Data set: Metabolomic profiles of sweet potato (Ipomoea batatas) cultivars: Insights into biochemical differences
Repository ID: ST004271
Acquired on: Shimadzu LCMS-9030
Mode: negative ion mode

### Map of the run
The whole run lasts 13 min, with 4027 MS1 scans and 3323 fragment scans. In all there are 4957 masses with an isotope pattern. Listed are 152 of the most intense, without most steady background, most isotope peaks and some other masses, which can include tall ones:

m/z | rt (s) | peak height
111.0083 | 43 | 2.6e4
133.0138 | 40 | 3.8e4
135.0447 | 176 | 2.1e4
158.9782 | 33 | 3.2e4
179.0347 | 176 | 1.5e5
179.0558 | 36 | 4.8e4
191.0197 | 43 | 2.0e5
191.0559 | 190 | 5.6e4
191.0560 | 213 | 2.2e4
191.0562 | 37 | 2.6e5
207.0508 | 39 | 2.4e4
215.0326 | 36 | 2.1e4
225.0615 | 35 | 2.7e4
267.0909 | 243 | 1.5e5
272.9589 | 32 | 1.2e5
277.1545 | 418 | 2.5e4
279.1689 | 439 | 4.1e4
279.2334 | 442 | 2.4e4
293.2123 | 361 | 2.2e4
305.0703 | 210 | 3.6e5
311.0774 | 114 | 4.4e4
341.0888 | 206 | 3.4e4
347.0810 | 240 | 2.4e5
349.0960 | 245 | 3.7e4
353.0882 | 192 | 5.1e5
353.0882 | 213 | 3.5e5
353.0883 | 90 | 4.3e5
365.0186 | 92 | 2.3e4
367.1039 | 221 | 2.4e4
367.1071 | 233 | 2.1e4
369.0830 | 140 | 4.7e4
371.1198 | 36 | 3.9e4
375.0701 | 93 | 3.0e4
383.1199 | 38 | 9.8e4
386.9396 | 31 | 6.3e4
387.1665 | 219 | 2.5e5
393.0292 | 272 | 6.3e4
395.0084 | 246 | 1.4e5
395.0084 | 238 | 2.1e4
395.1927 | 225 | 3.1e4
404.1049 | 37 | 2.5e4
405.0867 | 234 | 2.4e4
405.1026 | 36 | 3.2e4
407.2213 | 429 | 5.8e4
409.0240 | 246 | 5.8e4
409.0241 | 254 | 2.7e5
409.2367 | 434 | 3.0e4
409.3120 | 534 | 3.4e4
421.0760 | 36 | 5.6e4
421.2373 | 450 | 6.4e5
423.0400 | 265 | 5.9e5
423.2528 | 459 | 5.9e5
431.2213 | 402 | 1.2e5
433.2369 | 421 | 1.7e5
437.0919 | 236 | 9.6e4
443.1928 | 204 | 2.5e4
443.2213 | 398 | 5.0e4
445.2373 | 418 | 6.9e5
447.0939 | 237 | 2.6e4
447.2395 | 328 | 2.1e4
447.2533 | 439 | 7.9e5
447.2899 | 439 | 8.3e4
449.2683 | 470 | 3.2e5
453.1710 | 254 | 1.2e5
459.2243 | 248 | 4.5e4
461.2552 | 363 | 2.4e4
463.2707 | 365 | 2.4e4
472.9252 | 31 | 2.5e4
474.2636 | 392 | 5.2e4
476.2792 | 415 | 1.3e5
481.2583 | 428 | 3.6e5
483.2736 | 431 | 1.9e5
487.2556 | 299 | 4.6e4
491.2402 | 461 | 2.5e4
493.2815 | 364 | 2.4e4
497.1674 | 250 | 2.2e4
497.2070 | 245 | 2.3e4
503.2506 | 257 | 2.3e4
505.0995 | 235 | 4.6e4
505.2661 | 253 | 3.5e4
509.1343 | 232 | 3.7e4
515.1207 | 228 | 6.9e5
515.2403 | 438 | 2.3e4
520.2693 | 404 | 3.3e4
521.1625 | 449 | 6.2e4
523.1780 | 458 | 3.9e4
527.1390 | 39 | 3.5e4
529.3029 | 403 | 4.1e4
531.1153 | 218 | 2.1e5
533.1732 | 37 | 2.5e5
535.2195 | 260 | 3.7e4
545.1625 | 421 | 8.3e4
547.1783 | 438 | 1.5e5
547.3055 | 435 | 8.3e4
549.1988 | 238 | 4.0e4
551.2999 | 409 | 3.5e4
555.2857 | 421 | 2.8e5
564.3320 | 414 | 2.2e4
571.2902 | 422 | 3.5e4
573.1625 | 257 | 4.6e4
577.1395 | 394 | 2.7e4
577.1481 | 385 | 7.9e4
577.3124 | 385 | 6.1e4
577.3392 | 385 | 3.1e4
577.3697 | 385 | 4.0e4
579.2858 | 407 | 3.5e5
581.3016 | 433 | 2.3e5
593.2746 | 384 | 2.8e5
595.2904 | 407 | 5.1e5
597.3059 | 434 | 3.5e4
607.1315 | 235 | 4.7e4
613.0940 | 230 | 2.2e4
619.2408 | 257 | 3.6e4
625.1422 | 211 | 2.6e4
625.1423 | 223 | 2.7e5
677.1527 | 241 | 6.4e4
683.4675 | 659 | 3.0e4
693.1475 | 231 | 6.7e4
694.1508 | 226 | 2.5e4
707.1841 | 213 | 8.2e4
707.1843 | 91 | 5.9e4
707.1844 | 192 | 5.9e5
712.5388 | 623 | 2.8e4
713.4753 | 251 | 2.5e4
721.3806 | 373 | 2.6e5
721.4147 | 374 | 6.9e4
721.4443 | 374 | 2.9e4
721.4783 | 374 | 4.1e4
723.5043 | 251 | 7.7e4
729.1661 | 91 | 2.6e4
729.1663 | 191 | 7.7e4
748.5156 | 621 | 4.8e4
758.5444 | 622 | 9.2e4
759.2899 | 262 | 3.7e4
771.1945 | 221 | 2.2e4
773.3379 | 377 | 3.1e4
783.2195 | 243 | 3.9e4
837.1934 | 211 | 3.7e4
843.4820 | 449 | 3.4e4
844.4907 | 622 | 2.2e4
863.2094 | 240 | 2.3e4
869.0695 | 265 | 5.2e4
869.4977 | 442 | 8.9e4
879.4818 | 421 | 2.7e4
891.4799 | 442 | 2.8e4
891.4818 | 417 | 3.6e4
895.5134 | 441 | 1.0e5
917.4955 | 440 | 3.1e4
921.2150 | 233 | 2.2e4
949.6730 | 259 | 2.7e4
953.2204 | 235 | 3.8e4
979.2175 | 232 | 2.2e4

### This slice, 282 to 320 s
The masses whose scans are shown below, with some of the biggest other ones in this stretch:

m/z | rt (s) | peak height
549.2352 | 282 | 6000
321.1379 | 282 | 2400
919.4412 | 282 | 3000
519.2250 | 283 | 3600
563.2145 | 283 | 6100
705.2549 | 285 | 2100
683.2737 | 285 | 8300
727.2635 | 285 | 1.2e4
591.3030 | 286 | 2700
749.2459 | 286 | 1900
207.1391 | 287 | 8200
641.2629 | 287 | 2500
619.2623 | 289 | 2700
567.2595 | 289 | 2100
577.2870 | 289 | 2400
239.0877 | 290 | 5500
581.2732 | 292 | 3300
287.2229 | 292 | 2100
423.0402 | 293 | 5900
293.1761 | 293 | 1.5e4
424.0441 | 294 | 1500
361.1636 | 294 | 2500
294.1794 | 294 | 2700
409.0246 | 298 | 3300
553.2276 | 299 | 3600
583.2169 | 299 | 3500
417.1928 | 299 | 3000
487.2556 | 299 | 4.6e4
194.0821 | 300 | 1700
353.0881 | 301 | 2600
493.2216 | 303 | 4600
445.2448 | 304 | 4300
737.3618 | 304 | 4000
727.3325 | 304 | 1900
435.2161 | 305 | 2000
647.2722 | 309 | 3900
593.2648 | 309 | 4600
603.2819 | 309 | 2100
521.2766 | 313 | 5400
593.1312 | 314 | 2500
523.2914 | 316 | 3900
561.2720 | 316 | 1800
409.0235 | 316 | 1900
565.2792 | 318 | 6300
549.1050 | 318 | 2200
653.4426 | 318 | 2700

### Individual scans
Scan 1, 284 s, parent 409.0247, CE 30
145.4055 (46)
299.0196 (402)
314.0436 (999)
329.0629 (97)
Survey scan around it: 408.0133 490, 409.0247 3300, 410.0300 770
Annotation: Ion C17H13O10S-, likely [M-H]- of C17H14O10S; structure open. Class: Flavonoids.
Peaks:
  m/z 314.0436 C16H10O7-•

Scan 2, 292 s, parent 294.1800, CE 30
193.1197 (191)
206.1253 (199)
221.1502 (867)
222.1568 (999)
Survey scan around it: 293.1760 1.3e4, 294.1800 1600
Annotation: Tentative composition C17H25O4-. The selected precursor is its M+1 isotope peak.

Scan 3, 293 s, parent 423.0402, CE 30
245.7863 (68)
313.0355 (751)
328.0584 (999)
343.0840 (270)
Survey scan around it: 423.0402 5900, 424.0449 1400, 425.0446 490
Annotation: Ion C18H15O10S-, likely [M-H]- of C18H16O10S; structure open. Class: Flavonoids.
Peaks:
  m/z 313.0355 C16H9O7- (loss of C2H6O3S)
  m/z 328.0584 C17H12O7-•
Chance of each structure for C18H16O10S [M-H]-:
  Mikanin 3-O-sulfate, COc1ccc(-c2oc3cc(OC)c(OC)c(O)c3c(=O)c2OS(=O)(=O)O)cc1: 0.06
  Quercetin 7,3',4'-trimethyl ether 3-sulfate, COc1cc(O)c2c(=O)c(OS(=O)(=O)O)c(-c3ccc(OC)c(OC)c3)oc2c1: 0.04
  COc1ccc(-c2oc3cc(OS(=O)(=O)O)c(OC)c(O)c3c(=O)c2OC)cc1 (in silico): 0.04
  not listed: 0.86

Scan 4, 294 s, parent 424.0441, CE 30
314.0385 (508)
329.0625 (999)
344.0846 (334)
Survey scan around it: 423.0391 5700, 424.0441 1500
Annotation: Tentative composition C18H15O10S-. The selected precursor is its M+1 isotope peak.

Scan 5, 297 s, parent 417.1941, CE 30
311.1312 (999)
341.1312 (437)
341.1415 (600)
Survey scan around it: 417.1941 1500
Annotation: The ion is C23H29O7-. This scan alone may not settle the call.

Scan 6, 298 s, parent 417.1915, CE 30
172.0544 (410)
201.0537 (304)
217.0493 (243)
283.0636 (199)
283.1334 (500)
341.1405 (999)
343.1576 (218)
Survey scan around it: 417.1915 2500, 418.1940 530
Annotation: The ion is C23H29O7-. This scan alone may not settle the call.
Peaks:
  m/z 283.1334 C18H19O3- (loss of C5H10O4)
  m/z 341.1405 C20H21O5- (loss of C3H8O2)

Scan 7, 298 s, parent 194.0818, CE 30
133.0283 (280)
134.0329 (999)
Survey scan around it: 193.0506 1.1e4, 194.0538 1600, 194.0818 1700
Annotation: Ion C10H12NO3-, likely [M-H]- of C10H13NO3; structure open. Some main peaks are unassigned, so the spectrum may be mixed.

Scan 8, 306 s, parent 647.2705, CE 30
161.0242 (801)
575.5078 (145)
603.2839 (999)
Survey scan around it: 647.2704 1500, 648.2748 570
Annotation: Tentative composition C33H43O13-. This scan alone may not settle the call.

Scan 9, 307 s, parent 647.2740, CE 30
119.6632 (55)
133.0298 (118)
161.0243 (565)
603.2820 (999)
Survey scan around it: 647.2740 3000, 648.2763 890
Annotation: Ion C33H43O13-, likely [M-H]- of C33H44O13; structure open.
Peaks:
  m/z 133.0298 C8H5O2-
  m/z 161.0243 C9H5O3-
  m/z 603.2820 C32H43O11- (loss of CO2)

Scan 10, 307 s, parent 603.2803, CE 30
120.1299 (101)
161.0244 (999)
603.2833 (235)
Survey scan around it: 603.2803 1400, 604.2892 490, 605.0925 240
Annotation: Comes out with scan 9, which has this ion among its fragments, so it may be a piece formed before the scan. Without that clue: Tentative composition C32H43O11-. Another ion of the same compound would help confirm this.
Peaks:
  m/z 161.0244 C9H5O3-
  m/z 603.2833 C32H43O11- (precursor)

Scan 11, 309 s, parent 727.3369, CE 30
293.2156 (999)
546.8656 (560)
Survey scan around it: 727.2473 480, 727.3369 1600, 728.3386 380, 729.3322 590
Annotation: Tentative composition C39H51O13-. This scan alone may not settle the call. Some main peaks are unassigned, so the spectrum may be mixed.

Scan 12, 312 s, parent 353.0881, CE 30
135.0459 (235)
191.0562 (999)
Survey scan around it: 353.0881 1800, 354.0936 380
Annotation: [M-H]- of C16H18O9, probably Chlorogenic Acid, O=C(C=Cc1ccc(O)c(O)c1)OC1CC(O)(C(=O)O)CC(O)C1O.
Peaks:
  m/z 135.0459 C8H7O2-
  m/z 191.0562 C7H11O6- quinate
Chance of each structure for C16H18O9 [M-H]-:
  Chlorogenic Acid, O=C(C=Cc1ccc(O)c(O)c1)OC1CC(O)(C(=O)O)CC(O)C1O: 0.88
  not listed: 0.12

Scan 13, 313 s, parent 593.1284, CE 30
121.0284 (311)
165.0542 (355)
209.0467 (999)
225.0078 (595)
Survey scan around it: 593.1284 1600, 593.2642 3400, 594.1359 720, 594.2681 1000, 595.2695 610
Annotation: The ion is C30H25O13-. This scan alone may not settle the call. The spectrum may be mixed.

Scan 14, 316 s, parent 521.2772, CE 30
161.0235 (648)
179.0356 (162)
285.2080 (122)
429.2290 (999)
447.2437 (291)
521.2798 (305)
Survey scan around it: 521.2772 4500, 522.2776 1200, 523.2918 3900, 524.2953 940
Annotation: The ion is C28H41O9-. This scan alone may not settle the call.
Peaks:
  m/z 161.0235 C9H5O3-
  m/z 179.0356 C9H7O4-
  m/z 285.2080 C16H29O4-
  m/z 429.2290 C25H33O6- (loss of C3H8O3)
  m/z 521.2798 C28H41O9- (precursor)

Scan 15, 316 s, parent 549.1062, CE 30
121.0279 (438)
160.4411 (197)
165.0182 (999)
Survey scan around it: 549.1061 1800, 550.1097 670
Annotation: Tentative composition C28H21O12-. This scan alone may not settle the call.

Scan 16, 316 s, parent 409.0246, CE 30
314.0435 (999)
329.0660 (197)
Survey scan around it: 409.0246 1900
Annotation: Tentative composition C17H13O10S-.
Peaks:
  m/z 314.0435 C16H10O7-•
  m/z 329.0660 C17H13O7- (loss of SO3)
Chance of each structure for C17H14O10S [M-H]-:
  6-Hydroxykaempferol 7,4'-dimethyl ether 3-sulfate, COc1ccc(-c2oc3cc(OC)c(O)c(O)c3c(=O)c2OS(=O)(=O)O)cc1: 0.13
  Rhamnazin 3-O-sulfate, COc1cc(O)c2c(=O)c(OS(=O)(=O)O)c(-c3ccc(O)c(OC)c3)oc2c1: 0.11
  not listed: 0.76

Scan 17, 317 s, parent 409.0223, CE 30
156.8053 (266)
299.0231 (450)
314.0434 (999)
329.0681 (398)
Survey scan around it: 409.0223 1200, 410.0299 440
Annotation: Ion C17H13O10S-, likely [M-H]- of C17H14O10S; structure open.

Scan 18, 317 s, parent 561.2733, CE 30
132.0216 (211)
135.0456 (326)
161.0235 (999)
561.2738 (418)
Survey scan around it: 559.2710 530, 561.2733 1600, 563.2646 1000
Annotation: Ion C30H41O10-, likely [M-H]- of C30H42O10; structure open. This scan alone may not settle the call.
Peaks:
  m/z 135.0456 C8H7O2-
  m/z 161.0235 C9H5O3-
  m/z 561.2738 C30H41O10- (precursor)

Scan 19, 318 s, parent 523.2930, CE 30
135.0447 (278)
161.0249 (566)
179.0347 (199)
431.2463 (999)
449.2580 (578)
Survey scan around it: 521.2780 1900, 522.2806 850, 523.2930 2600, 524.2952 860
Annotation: Tentative formulas, best first: C29H39N4O5- 0.35. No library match.

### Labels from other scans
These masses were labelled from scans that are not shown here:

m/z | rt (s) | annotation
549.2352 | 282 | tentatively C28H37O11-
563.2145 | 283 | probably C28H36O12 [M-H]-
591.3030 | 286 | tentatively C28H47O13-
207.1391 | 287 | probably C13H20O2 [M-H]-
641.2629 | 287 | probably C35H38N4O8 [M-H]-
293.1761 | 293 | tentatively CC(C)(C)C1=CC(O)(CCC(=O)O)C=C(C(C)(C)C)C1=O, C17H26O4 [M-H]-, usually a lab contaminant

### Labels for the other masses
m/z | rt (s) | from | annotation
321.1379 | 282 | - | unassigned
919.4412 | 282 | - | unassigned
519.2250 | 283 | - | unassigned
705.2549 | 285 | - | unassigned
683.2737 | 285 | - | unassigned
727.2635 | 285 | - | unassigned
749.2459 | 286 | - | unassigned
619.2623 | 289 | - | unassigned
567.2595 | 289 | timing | probably [M+Cl]- of the molecule that gives 591.3030 (tentatively C26H44O11)
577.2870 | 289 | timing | probably [M+HCOO]- of the molecule that gives 591.3030 (tentatively C26H44O11)
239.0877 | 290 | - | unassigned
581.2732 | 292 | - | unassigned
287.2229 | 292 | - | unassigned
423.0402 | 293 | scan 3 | probably C18H16O10S [M-H]-
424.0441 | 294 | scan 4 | perhaps an isotope peak of C18H15O10S-
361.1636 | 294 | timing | probably [M-H+HCOONa]- of the molecule that gives 293.1761 (tentatively CC(C)(C)C1=CC(O)(CCC(=O)O)C=C(C(C)(C)C)C1=O), usually a lab contaminant
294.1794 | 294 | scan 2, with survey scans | probably an isotope peak of 293.1761
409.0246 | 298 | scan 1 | probably C17H14O10S [M-H]-
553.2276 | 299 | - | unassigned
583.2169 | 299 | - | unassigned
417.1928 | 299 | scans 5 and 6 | probably C23H29O7-
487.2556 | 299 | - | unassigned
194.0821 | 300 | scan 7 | probably C10H13NO3 [M-H]- (the spectrum may be mixed)
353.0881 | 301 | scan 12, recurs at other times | likely Chlorogenic Acid, C16H18O9 [M-H]- (perhaps background, or a peak's tail)
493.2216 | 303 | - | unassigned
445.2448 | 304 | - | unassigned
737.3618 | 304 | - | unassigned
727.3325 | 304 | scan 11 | tentatively C39H51O13- (the spectrum may be mixed)
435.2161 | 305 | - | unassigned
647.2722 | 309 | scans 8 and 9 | probably C33H44O13 [M-H]-
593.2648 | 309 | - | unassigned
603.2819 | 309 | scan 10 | tentatively C32H43O11-
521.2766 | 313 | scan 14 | probably C28H41O9-
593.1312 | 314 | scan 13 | probably C30H25O13- (the spectrum may be mixed)
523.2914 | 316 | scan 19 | unassigned
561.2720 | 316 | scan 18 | probably C30H42O10 [M-H]-
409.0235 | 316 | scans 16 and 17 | probably C17H14O10S [M-H]-
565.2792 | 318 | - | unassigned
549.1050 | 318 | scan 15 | tentatively C28H21O12-
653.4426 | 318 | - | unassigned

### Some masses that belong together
- At 286 s, 3 masses probably come from one molecule, C26H44O11: 591.3030 [M+CH3COO]-, 577.2870 [M+HCOO]- and 567.2595 [M+Cl]-.
- At 293 s, 2 masses probably come from one molecule, tentatively CC(C)(C)C1=CC(O)(CCC(=O)O)C=C(C(C)(C)C)C1=O (C17H26O4), usually a lab contaminant: 293.1761 [M-H]- and 361.1636 [M-H+HCOONa]-.